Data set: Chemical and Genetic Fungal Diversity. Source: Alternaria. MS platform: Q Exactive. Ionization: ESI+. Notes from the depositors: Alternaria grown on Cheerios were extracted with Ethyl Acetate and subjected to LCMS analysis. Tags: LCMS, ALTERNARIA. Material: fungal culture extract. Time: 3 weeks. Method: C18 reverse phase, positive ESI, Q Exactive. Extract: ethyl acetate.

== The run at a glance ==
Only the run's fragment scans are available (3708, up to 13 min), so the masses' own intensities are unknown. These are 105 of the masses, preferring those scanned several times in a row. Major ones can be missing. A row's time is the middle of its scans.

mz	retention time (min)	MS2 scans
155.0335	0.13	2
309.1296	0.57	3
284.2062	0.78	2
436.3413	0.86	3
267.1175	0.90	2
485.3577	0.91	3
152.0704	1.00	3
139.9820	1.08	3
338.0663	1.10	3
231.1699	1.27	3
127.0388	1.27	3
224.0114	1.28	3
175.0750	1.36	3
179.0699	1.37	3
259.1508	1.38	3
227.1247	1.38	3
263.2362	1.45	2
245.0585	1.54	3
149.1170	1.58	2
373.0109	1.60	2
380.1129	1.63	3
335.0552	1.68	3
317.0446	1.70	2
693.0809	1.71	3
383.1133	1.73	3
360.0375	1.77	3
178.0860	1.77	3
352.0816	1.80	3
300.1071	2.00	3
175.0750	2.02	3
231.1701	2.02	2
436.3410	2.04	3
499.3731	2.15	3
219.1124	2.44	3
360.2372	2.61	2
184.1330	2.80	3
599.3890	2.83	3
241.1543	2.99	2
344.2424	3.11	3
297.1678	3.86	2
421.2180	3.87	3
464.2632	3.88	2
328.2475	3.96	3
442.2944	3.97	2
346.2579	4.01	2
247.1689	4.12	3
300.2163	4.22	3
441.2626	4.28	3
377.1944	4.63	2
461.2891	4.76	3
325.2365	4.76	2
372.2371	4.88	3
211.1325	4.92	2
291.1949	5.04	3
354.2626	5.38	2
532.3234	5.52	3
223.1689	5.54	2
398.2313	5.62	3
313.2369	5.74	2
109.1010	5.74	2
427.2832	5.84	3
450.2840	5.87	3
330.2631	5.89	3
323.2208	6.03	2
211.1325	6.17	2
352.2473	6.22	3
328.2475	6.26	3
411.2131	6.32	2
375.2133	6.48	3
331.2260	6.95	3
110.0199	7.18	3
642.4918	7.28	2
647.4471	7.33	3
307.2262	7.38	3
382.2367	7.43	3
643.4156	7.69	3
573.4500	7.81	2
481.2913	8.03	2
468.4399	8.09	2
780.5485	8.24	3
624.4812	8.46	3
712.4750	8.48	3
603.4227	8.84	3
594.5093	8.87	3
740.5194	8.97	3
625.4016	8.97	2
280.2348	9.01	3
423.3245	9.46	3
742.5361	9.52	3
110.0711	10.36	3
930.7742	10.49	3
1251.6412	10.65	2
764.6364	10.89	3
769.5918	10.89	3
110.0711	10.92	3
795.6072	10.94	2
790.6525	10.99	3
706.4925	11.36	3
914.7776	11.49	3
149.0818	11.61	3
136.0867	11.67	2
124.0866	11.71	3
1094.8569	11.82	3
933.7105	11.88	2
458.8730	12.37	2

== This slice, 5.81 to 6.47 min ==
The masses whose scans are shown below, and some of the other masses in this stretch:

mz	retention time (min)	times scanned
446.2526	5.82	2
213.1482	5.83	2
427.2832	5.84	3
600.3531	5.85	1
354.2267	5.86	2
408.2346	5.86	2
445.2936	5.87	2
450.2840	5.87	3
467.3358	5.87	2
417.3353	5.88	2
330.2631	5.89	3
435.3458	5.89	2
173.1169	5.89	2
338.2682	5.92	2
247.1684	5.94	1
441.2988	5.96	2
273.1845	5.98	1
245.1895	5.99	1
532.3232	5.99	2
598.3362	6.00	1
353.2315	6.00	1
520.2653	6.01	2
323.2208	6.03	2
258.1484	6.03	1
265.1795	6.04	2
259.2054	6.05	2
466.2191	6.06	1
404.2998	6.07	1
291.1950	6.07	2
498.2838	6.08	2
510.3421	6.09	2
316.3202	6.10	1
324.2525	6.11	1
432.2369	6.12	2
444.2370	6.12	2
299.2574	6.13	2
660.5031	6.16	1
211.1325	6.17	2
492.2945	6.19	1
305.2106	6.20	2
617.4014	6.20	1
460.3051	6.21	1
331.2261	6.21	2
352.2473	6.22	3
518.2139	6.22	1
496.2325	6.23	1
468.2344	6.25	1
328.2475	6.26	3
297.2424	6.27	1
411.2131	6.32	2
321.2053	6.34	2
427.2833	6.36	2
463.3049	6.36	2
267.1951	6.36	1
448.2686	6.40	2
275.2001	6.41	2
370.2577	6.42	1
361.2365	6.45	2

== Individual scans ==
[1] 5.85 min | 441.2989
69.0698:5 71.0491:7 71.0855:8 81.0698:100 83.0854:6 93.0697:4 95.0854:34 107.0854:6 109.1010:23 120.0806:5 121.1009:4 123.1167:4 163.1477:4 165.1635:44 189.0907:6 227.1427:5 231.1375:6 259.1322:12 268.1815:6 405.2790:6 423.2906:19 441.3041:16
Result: The ion is C28H41O4+.
Annotated peaks: m/z 69.0698 C5H9+ | m/z 71.0491 C4H7O+ | m/z 71.0855 C5H11+ | m/z 81.0698 C6H9+ | m/z 83.0854 C6H11+ | m/z 93.0697 C7H9+ | m/z 95.0854 C7H11+ | m/z 107.0854 C8H11+ | m/z 109.1010 C8H13+ | m/z 123.1167 C9H15+ | m/z 163.1477 C12H19+ | m/z 165.1635 C12H21+ | m/z 189.0907 C12H13O2+ | m/z 227.1427 C16H19O+ | m/z 231.1375 C15H19O2+ | m/z 259.1322 C16H19O3+ (loss of C12H22O) | m/z 405.2790 C28H37O2+ (loss of 2 H2O) | m/z 441.3041 C28H41O4+ precursor

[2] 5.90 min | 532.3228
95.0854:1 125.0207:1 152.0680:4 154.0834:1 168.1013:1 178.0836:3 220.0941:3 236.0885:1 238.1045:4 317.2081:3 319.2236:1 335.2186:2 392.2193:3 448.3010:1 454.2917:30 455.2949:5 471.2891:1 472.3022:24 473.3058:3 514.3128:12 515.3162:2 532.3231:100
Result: Ion C28H47NNaO7+, likely [M+Na]+ of C28H47NO7; structure open.
Annotated peaks: m/z 152.0680 C6H11NNaO2+ | m/z 154.0834 C6H13NNaO2+ | m/z 178.0836 C8H13NNaO2+ | m/z 220.0941 C10H15NNaO3+ | m/z 236.0885 C10H15NNaO4+ | m/z 238.1045 C10H17NNaO4+ | m/z 317.2081 C18H30NaO3+ | m/z 335.2186 C18H32NaO4+ (loss of C10H15NO3) | m/z 454.2917 C26H41NNaO4+ (loss of C2H6O3) | m/z 472.3022 C26H43NNaO5+ (loss of C2H4O2) | m/z 514.3128 C28H45NNaO6+ (loss of H2O) | m/z 532.3231 C28H47NNaO7+ precursor

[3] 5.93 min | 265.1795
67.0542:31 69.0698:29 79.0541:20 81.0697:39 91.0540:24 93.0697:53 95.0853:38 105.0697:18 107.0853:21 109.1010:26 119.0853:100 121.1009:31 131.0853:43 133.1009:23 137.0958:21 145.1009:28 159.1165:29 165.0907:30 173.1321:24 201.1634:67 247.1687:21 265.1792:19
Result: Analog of Oxandrolone (CC12COC(=O)CC1CCC1C2CCC2(C)C1CCC2(C)O); mass difference -42.0470, -C3H6. Formula C16H24O3, [M+H]+. Treat the relationship as a lead only.
Annotated peaks: m/z 67.0542 C5H7+ (loss of C11H18O3) | m/z 69.0698 C5H9+ (loss of C11H16O3) | m/z 79.0541 C6H7+ (loss of C10H18O3) | m/z 81.0697 C6H9+ (loss of C10H16O3) | m/z 91.0540 C7H7+ (loss of C9H18O3) | m/z 93.0697 C7H9+ (loss of C9H16O3) | m/z 95.0853 C7H11+ (loss of C9H14O3) | m/z 105.0697 C8H9+ (loss of C8H16O3) | m/z 107.0853 C8H11+ (loss of C8H14O3) | m/z 109.1010 C8H13+ (loss of C8H12O3) | m/z 119.0853 C9H11+ (loss of C7H14O3) | m/z 131.0853 C10H11+ (loss of C6H14O3) | m/z 145.1009 C11H13+ (loss of C5H12O3) | m/z 159.1165 C12H15+ (loss of C4H10O3) | m/z 173.1321 C13H17+ (loss of C3H8O3) | m/z 201.1634 C15H21+ (loss of CH2O2 + H2O) | m/z 247.1687 C16H23O2+ (loss of H2O) | m/z 265.1792 C16H25O3+ precursor

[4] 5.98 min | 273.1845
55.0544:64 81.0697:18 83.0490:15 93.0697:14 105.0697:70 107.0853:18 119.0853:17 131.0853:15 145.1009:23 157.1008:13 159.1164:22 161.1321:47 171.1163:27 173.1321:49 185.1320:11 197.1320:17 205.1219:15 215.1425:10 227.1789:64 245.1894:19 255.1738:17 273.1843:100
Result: The ion is C18H25O2+.
Annotated peaks: m/z 55.0544 C4H7+ | m/z 81.0697 C6H9+ (loss of C12H16O2) | m/z 83.0490 C5H7O+ (loss of C13H18O) | m/z 93.0697 C7H9+ (loss of C11H16O2) | m/z 105.0697 C8H9+ (loss of C10H16O2) | m/z 107.0853 C8H11+ (loss of C10H14O2) | m/z 119.0853 C9H11+ (loss of C9H14O2) | m/z 131.0853 C10H11+ (loss of C8H14O2) | m/z 145.1009 C11H13+ (loss of C7H12O2) | m/z 157.1008 C12H13+ (loss of C6H12O2) | m/z 159.1164 C12H15+ (loss of C6H10O2) | m/z 161.1321 C12H17+ (loss of C6H8O2) | m/z 171.1163 C13H15+ (loss of C5H10O2) | m/z 173.1321 C13H17+ (loss of C5H8O2) | m/z 185.1320 C14H17+ (loss of C4H8O2) | m/z 197.1320 C15H17+ (loss of C3H8O2) | m/z 205.1219 C13H17O2+ (loss of C5H8) | m/z 215.1425 C15H19O+ (loss of C3H6O) | m/z 227.1789 C17H23+ (loss of CH2O2) | m/z 245.1894 C17H25O+ (loss of CO) | m/z 255.1738 C18H23O+ (loss of H2O) | m/z 273.1843 C18H25O2+ precursor

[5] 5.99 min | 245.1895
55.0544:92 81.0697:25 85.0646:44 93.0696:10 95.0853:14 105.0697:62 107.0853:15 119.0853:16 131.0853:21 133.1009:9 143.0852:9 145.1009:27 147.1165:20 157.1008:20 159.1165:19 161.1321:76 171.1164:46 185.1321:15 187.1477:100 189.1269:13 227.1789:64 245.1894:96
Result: The ion is C17H25O+.
Annotated peaks: m/z 55.0544 C4H7+ (loss of C13H18O) | m/z 81.0697 C6H9+ (loss of C11H16O) | m/z 85.0646 C5H9O+ (loss of C12H16) | m/z 93.0696 C7H9+ (loss of C10H16O) | m/z 95.0853 C7H11+ (loss of C10H14O) | m/z 105.0697 C8H9+ (loss of C9H16O) | m/z 107.0853 C8H11+ (loss of C9H14O) | m/z 119.0853 C9H11+ (loss of C8H14O) | m/z 131.0853 C10H11+ (loss of C7H14O) | m/z 143.0852 C11H11+ (loss of C6H14O) | m/z 145.1009 C11H13+ (loss of C6H12O) | m/z 147.1165 C11H15+ (loss of C6H10O) | m/z 157.1008 C12H13+ (loss of C5H12O) | m/z 159.1165 C12H15+ (loss of C5H10O) | m/z 161.1321 C12H17+ (loss of C5H8O) | m/z 171.1164 C13H15+ (loss of C4H10O) | m/z 185.1321 C14H17+ (loss of C3H8O) | m/z 187.1477 C14H19+ (loss of C3H6O) | m/z 189.1269 C13H17O+ (loss of C4H8) | m/z 227.1789 C17H23+ (loss of H2O) | m/z 245.1894 C17H25O+ precursor

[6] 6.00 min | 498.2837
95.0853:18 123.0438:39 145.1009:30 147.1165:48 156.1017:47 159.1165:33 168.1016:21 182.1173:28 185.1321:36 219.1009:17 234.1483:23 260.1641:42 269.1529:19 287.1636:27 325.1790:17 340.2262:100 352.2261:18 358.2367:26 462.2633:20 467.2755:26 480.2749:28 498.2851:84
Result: The ion is C29H40NO6+.
Annotated peaks: m/z 95.0853 C7H11+ | m/z 123.0438 C7H7O2+ | m/z 145.1009 C11H13+ | m/z 147.1165 C11H15+ | m/z 156.1017 C8H14NO2+ | m/z 159.1165 C12H15+ | m/z 168.1016 C9H14NO2+ | m/z 182.1173 C10H16NO2+ | m/z 185.1321 C14H17+ | m/z 219.1009 C13H15O3+ | m/z 234.1483 C14H20NO2+ | m/z 260.1641 C16H22NO2+ | m/z 269.1529 C18H21O2+ | m/z 287.1636 C18H23O3+ | m/z 325.1790 C21H25O3+ (loss of C8H15NO3) | m/z 340.2262 C22H30NO2+ (loss of C7H10O4) | m/z 352.2261 C23H30NO2+ (loss of C6H10O4) | m/z 358.2367 C22H32NO3+ (loss of C7H8O3) | m/z 462.2633 C29H36NO4+ (loss of 2 H2O) | m/z 480.2749 C29H38NO5+ (loss of H2O) | m/z 498.2851 C29H40NO6+ precursor

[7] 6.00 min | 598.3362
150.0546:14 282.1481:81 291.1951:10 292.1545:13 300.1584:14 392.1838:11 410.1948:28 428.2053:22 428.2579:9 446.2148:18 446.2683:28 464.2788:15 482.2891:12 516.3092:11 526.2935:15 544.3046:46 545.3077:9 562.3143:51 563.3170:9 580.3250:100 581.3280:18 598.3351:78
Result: Best ion formula, uncertain: C34H48NO8+.
Annotated peaks: m/z 150.0546 C8H8NO2+ | m/z 282.1481 C18H20NO2+ | m/z 291.1951 C18H27O3+ | m/z 292.1545 C16H22NO4+ | m/z 300.1584 C18H22NO3+ | m/z 392.1838 C24H26NO4+ | m/z 410.1948 C24H28NO5+ (loss of C10H20O3) | m/z 428.2053 C24H30NO6+ (loss of C10H18O2) | m/z 446.2683 C29H36NO3+ (loss of C5H12O5) | m/z 464.2788 C29H38NO4+ (loss of C5H10O4) | m/z 482.2891 C29H40NO5+ (loss of C5H8O3) | m/z 516.3092 C33H42NO4+ | m/z 526.2935 C34H40NO4+ | m/z 544.3046 C34H42NO5+ (loss of 3 H2O) | m/z 562.3143 C34H44NO6+ (loss of 2 H2O) | m/z 580.3250 C34H46NO7+ (loss of H2O) | m/z 598.3351 C34H48NO8+ precursor

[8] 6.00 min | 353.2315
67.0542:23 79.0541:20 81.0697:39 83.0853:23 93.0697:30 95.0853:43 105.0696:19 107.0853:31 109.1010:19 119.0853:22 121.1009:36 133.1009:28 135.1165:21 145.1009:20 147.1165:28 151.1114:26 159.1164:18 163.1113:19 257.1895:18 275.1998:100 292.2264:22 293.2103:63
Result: The ion is C20H33O5+.
Annotated peaks: m/z 67.0542 C5H7+ | m/z 79.0541 C6H7+ | m/z 81.0697 C6H9+ | m/z 83.0853 C6H11+ | m/z 93.0697 C7H9+ | m/z 95.0853 C7H11+ | m/z 105.0696 C8H9+ | m/z 107.0853 C8H11+ | m/z 109.1010 C8H13+ | m/z 119.0853 C9H11+ | m/z 135.1165 C10H15+ | m/z 145.1009 C11H13+ | m/z 147.1165 C11H15+ | m/z 151.1114 C10H15O+ | m/z 159.1164 C12H15+ (loss of C8H18O5) | m/z 163.1113 C11H15O+ (loss of C9H18O4) | m/z 257.1895 C18H25O+ | m/z 275.1998 C18H27O2+ (loss of C2H6O3) | m/z 293.2103 C18H29O3+ (loss of C2H4O2)

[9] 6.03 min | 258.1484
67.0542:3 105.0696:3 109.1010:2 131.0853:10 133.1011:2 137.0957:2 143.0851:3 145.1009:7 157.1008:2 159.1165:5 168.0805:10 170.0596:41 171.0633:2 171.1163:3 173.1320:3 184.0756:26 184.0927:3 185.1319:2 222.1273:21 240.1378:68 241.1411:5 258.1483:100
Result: The ion is best explained as C16H20NO2+.
Annotated peaks: m/z 105.0696 C8H9+ (loss of C8H11NO2) | m/z 131.0853 C10H11+ (loss of C6H9NO2) | m/z 145.1009 C11H13+ (loss of C5H7NO2) | m/z 159.1165 C12H15+ (loss of C4H5NO2) | m/z 168.0805 C12H10N+ (loss of C4H10O2) | m/z 170.0596 C11H8NO+ (loss of C5H12O) | m/z 171.1163 C13H15+ (loss of C3H5NO2) | m/z 173.1320 C13H17+ (loss of C3H3NO2) | m/z 184.0756 C12H10NO+ (loss of C4H10O) | m/z 222.1273 C16H16N+ (loss of 2 H2O) | m/z 240.1378 C16H18NO+ (loss of H2O) | m/z 258.1483 C16H20NO2+ precursor

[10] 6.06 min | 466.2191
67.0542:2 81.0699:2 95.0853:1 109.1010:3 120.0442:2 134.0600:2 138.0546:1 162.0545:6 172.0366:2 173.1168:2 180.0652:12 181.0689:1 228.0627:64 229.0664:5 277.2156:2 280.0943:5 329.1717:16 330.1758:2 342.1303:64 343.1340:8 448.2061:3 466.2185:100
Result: The ion is C25H33NNaO6+. Another ion of the same compound would help confirm this.
Annotated peaks: m/z 109.1010 C8H13+ | m/z 162.0545 C9H8NO2+ | m/z 180.0652 C9H10NO3+ | m/z 228.0627 C11H11NNaO3+ | m/z 280.0943 C15H15NNaO3+ (loss of C10H18O3) | m/z 329.1717 C18H26NaO4+ (loss of C7H7NO2) | m/z 342.1303 C17H21NNaO5+ (loss of C8H12O) | m/z 466.2185 C25H33NNaO6+ precursor

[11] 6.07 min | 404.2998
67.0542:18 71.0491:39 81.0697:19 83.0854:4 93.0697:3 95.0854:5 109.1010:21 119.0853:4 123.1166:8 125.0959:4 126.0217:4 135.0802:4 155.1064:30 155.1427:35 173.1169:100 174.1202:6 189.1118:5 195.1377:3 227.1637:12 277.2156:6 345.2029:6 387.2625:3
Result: Ion C21H42NO6+, likely [M+NH4]+ of C21H38O6; structure open.
Annotated peaks: m/z 67.0542 C5H7+ | m/z 71.0491 C4H7O+ | m/z 81.0697 C6H9+ | m/z 95.0854 C7H11+ | m/z 109.1010 C8H13+ | m/z 119.0853 C9H11+ | m/z 123.1166 C9H15+ | m/z 125.0959 C8H13O+ | m/z 135.0802 C9H11O+ | m/z 155.1064 C9H15O2+ | m/z 155.1427 C10H19O+ | m/z 173.1169 C9H17O3+ | m/z 189.1118 C9H17O4+ | m/z 227.1637 C13H23O3+ (loss of C8H19NO3) | m/z 277.2156 C18H29O2+

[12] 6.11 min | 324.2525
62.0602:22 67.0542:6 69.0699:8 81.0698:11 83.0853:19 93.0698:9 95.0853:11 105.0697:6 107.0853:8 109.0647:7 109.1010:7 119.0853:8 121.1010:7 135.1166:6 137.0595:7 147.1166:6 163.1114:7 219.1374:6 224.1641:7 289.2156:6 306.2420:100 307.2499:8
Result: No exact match. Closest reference: rosiptor, C=C1CCC2C(CN)C(C3(C)CCC(O)CC3CO)CCC12C ([M+H]+ 322.2741), shifted by +1.9793 (+O -CH2). Likely C19H33NO3, observed as [M+H]+. The link is tentative.
Annotated peaks: m/z 67.0542 C5H7+ | m/z 69.0699 C5H9+ | m/z 81.0698 C6H9+ | m/z 83.0853 C6H11+ | m/z 93.0698 C7H9+ | m/z 95.0853 C7H11+ | m/z 105.0697 C8H9+ | m/z 107.0853 C8H11+ | m/z 109.0647 C7H9O+ | m/z 109.1010 C8H13+ | m/z 119.0853 C9H11+ | m/z 135.1166 C10H15+ (loss of C9H19NO3) | m/z 147.1166 C11H15+ (loss of C8H19NO3) | m/z 163.1114 C11H15O+ (loss of C8H19NO2) | m/z 289.2156 C19H29O2+ (loss of H2O + NH3) | m/z 306.2420 C19H32NO2+ (loss of H2O)

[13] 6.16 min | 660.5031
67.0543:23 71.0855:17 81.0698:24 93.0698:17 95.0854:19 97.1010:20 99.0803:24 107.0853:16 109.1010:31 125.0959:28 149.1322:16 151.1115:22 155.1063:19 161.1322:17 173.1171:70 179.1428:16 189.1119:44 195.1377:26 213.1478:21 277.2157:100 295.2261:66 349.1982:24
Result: Ion C36H70NO9+, likely [M+NH4]+ of C36H66O9; structure open. Class: Fatty Acyls. Another ion of the same compound would help confirm this.
Annotated peaks: m/z 67.0543 C5H7+ | m/z 71.0855 C5H11+ | m/z 81.0698 C6H9+ | m/z 93.0698 C7H9+ | m/z 95.0854 C7H11+ | m/z 97.1010 C7H13+ | m/z 99.0803 C6H11O+ | m/z 107.0853 C8H11+ | m/z 109.1010 C8H13+ | m/z 125.0959 C8H13O+ | m/z 149.1322 C11H17+ | m/z 151.1115 C10H15O+ | m/z 155.1063 C9H15O2+ | m/z 161.1322 C12H17+ | m/z 173.1171 C9H17O3+ | m/z 179.1428 C12H19O+ | m/z 189.1119 C9H17O4+ | m/z 195.1377 C12H19O2+ | m/z 213.1478 C12H21O3+ | m/z 277.2157 C18H29O2+ | m/z 295.2261 C18H31O3+

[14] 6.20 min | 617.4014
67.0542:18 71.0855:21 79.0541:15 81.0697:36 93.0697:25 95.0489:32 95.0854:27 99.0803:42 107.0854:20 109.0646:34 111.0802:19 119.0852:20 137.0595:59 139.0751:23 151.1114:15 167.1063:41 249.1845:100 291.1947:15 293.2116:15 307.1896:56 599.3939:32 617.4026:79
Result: Best ion formula, uncertain: C36H57O8+. Another ion of the same compound would help confirm this.
Annotated peaks: m/z 67.0542 C5H7+ | m/z 71.0855 C5H11+ | m/z 79.0541 C6H7+ | m/z 81.0697 C6H9+ | m/z 93.0697 C7H9+ | m/z 95.0489 C6H7O+ | m/z 95.0854 C7H11+ | m/z 99.0803 C6H11O+ | m/z 107.0854 C8H11+ | m/z 109.0646 C7H9O+ | m/z 111.0802 C7H11O+ | m/z 119.0852 C9H11+ | m/z 137.0595 C8H9O2+ | m/z 139.0751 C8H11O2+ | m/z 151.1114 C10H15O+ | m/z 167.1063 C10H15O2+ | m/z 249.1845 C16H25O2+ | m/z 291.1947 C18H27O3+ | m/z 293.2116 C18H29O3+ | m/z 307.1896 C18H27O4+ | m/z 599.3939 C36H55O7+ (loss of H2O) | m/z 617.4026 C36H57O8+ precursor

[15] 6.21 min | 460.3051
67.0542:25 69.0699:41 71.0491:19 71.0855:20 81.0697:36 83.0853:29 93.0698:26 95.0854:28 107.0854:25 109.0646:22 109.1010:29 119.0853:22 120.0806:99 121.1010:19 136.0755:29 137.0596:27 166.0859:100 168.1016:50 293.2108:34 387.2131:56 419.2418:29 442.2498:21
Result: Ion C27H42NO5+, likely [M+H]+ of C27H41NO5; structure open.
Annotated peaks: m/z 67.0542 C5H7+ | m/z 69.0699 C5H9+ | m/z 71.0491 C4H7O+ | m/z 71.0855 C5H11+ | m/z 81.0697 C6H9+ | m/z 83.0853 C6H11+ | m/z 93.0698 C7H9+ | m/z 95.0854 C7H11+ | m/z 107.0854 C8H11+ | m/z 109.0646 C7H9O+ | m/z 109.1010 C8H13+ | m/z 119.0853 C9H11+ | m/z 120.0806 C8H10N+ | m/z 136.0755 C8H10NO+ | m/z 137.0596 C8H9O2+ | m/z 166.0859 C9H12NO2+ | m/z 168.1016 C9H14NO2+ | m/z 293.2108 C18H29O3+ (loss of C9H13NO2)

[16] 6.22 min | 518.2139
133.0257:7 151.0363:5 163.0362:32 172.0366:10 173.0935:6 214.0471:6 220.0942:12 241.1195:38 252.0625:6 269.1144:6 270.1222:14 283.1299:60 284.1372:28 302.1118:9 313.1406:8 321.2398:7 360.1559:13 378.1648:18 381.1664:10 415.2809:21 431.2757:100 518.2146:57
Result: Best ion formula, uncertain: C28H33NNaO7+.
Annotated peaks: m/z 133.0257 C6H6NaO2+ | m/z 151.0363 C6H8NaO3+ | m/z 163.0362 C7H8NaO3+ | m/z 172.0366 C8H7NNaO2+ | m/z 173.0935 C10H14NaO+ | m/z 214.0471 C10H9NNaO3+ | m/z 220.0942 C10H15NNaO3+ | m/z 241.1195 C14H18NaO2+ | m/z 252.0625 C13H11NNaO3+ | m/z 269.1144 C15H18NaO3+ | m/z 270.1222 C15H19NaO3+• | m/z 283.1299 C16H20NaO3+ | m/z 284.1372 C16H21NaO3+• | m/z 313.1406 C17H22NaO4+ | m/z 360.1559 C21H23NNaO3+ (loss of C7H10O4) | m/z 378.1648 C18H27NaO7+• | m/z 381.1664 C21H26NaO5+ (loss of C7H7NO2) | m/z 518.2146 C28H33NNaO7+ precursor

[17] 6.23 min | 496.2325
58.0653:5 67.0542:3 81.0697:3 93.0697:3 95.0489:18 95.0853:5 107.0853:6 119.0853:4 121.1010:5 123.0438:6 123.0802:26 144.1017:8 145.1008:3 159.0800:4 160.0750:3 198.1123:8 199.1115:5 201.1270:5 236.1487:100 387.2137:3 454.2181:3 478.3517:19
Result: Formula candidates: C28H34NO7+, score 0.57. If C28H34NO7+: fragments: 236.1487 C10H22NO5+, 201.1270 C14H17O+, 199.1115 C14H15O+, 198.1123 C10H16NO3+, 159.0800 C11H11O+, 144.1017 C7H14NO2+, 123.0802 C8H11O+, 123.0438 C7H7O2+, 119.0853 C9H11+, 107.0853 C8H11+, 95.0853 C7H11+, 95.0489 C6H7O+, 58.0653 C3H8N+. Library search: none.

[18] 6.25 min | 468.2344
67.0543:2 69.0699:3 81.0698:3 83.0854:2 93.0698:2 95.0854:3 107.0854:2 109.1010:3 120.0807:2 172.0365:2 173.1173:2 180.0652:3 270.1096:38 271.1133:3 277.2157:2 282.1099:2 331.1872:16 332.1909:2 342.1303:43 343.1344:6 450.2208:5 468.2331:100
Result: Best ion formula, uncertain: C25H35NNaO6+. A better scan would help confirm this.
Annotated peaks: m/z 67.0543 C5H7+ | m/z 69.0699 C5H9+ | m/z 81.0698 C6H9+ | m/z 83.0854 C6H11+ | m/z 93.0698 C7H9+ | m/z 95.0854 C7H11+ | m/z 109.1010 C8H13+ | m/z 120.0807 C8H10N+ | m/z 172.0365 C8H7NNaO2+ | m/z 180.0652 C9H10NO3+ | m/z 270.1096 C14H17NNaO3+ (loss of C11H18O3) | m/z 277.2157 C18H29O2+ (loss of C7H6NNaO4) | m/z 282.1099 C15H17NNaO3+ (loss of C10H18O3) | m/z 331.1872 C18H28NaO4+ (loss of C7H7NO2) | m/z 342.1303 C17H21NNaO5+ (loss of C8H14O) | m/z 468.2331 C25H35NNaO6+ precursor

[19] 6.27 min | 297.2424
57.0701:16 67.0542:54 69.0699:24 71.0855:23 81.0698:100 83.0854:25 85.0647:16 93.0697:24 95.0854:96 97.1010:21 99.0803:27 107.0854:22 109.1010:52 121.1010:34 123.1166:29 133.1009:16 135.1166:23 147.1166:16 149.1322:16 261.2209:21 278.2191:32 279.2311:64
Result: A weak lead: FA 18:1;O2, C18H34O4, [M+H-H2O]+.
Annotated peaks: m/z 57.0701 C4H9+ | m/z 67.0542 C5H7+ | m/z 69.0699 C5H9+ | m/z 71.0855 C5H11+ | m/z 81.0698 C6H9+ | m/z 83.0854 C6H11+ | m/z 85.0647 C5H9O+ | m/z 93.0697 C7H9+ | m/z 95.0854 C7H11+ | m/z 97.1010 C7H13+ | m/z 99.0803 C6H11O+ (loss of C12H22O2) | m/z 107.0854 C8H11+ (loss of C10H22O3) | m/z 109.1010 C8H13+ (loss of C10H20O3) | m/z 123.1166 C9H15+ (loss of C9H18O3) | m/z 135.1166 C10H15+ (loss of C8H18O3) | m/z 147.1166 C11H15+ | m/z 149.1322 C11H17+ (loss of C7H16O3) | m/z 261.2209 C18H29O+ (loss of 2 H2O) | m/z 279.2311 C18H31O2+ (loss of H2O)

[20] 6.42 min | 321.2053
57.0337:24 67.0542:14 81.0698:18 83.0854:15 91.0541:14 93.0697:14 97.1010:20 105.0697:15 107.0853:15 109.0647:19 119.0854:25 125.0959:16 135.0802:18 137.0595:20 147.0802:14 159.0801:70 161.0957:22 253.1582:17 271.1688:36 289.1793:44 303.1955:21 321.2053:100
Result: Ion C19H29O4+, likely [M+H]+ of C19H28O4; structure open.
Annotated peaks: m/z 57.0337 C3H5O+ | m/z 67.0542 C5H7+ | m/z 81.0698 C6H9+ | m/z 83.0854 C6H11+ | m/z 91.0541 C7H7+ | m/z 93.0697 C7H9+ | m/z 97.1010 C7H13+ | m/z 105.0697 C8H9+ | m/z 107.0853 C8H11+ | m/z 109.0647 C7H9O+ | m/z 119.0854 C9H11+ | m/z 125.0959 C8H13O+ (loss of C11H16O3) | m/z 135.0802 C9H11O+ (loss of C10H18O3) | m/z 137.0595 C8H9O2+ (loss of C11H20O2) | m/z 147.0802 C10H11O+ (loss of C9H18O3) | m/z 159.0801 C11H11O+ (loss of C8H18O3) | m/z 161.0957 C11H13O+ (loss of C8H16O3) | m/z 253.1582 C18H21O+ | m/z 271.1688 C18H23O2+ | m/z 289.1793 C18H25O3+ (loss of CH4O) | m/z 303.1955 C19H27O3+ (loss of H2O) | m/z 321.2053 C19H29O4+ precursor

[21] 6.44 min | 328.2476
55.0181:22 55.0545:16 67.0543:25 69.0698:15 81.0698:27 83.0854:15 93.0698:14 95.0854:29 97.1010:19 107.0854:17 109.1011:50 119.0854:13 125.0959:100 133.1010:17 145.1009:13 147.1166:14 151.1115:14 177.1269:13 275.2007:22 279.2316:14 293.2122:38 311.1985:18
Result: Ion C18H34NO4+, likely [M+NH4]+ of C18H30O4; structure open. Class: Fatty Acyls.
Annotated peaks: m/z 55.0181 C3H3O+ | m/z 55.0545 C4H7+ | m/z 67.0543 C5H7+ | m/z 69.0698 C5H9+ | m/z 81.0698 C6H9+ | m/z 83.0854 C6H11+ | m/z 93.0698 C7H9+ | m/z 95.0854 C7H11+ | m/z 97.1010 C7H13+ | m/z 107.0854 C8H11+ | m/z 109.1011 C8H13+ | m/z 119.0854 C9H11+ | m/z 125.0959 C8H13O+ | m/z 145.1009 C11H13+ | m/z 147.1166 C11H15+ | m/z 151.1115 C10H15O+ (loss of C8H19NO3) | m/z 177.1269 C12H17O+ | m/z 275.2007 C18H27O2+ (loss of 2 H2O + NH3)

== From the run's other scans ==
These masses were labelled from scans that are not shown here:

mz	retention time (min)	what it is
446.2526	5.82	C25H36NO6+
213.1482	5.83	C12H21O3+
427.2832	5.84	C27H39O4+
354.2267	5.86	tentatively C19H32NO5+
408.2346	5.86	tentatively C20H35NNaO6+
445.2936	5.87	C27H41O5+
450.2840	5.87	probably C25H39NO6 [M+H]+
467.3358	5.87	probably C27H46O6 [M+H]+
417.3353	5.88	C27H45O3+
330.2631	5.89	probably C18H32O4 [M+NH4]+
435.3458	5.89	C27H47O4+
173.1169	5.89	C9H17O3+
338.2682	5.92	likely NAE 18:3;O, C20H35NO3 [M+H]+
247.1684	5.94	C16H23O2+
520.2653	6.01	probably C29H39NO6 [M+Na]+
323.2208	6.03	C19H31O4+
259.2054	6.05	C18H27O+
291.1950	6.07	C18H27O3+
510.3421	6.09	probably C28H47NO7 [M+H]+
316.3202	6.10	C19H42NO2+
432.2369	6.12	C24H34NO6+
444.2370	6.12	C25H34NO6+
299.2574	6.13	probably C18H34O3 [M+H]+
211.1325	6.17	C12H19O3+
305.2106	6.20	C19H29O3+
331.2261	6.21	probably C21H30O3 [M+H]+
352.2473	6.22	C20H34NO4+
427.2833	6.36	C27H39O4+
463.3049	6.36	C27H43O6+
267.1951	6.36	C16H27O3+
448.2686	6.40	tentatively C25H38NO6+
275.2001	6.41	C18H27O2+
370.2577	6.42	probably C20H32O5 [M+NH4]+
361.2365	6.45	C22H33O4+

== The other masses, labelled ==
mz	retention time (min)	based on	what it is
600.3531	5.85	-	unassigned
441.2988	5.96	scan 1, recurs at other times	C28H41O4+ (perhaps background, or a peak's tail)
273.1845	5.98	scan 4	C18H25O2+
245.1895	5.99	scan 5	C17H25O+
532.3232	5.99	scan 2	probably C28H47NO7 [M+Na]+
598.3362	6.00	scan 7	tentatively C34H48NO8+
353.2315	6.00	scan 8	C20H33O5+
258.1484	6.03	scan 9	C16H20NO2+
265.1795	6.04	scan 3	probably C16H24O3 [M+H]+
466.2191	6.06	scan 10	probably C25H33NNaO6+
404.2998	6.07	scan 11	probably C21H38O6 [M+NH4]+
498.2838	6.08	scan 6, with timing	probably [M+H]+ of the molecule that gives 520.2653 (C29H39NO6)
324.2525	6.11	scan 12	probably C19H33NO3 [M+H]+
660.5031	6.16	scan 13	probably C36H66O9 [M+NH4]+
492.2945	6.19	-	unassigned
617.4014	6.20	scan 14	tentatively C36H57O8+
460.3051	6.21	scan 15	probably C27H41NO5 [M+H]+
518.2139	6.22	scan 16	tentatively C28H33NNaO7+
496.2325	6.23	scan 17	unassigned
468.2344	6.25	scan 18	tentatively C25H35NNaO6+
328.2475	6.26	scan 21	probably C18H30O4 [M+NH4]+
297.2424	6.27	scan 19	tentatively FA 18:1;O2, C18H34O4 [M+H-H2O]+
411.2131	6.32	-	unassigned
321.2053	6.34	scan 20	probably C19H28O4 [M+H]+

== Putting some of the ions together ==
- At 6.01 min, 2 masses probably come from one molecule, C29H39NO6: 520.2653 [M+Na]+ and 498.2838 [M+H]+.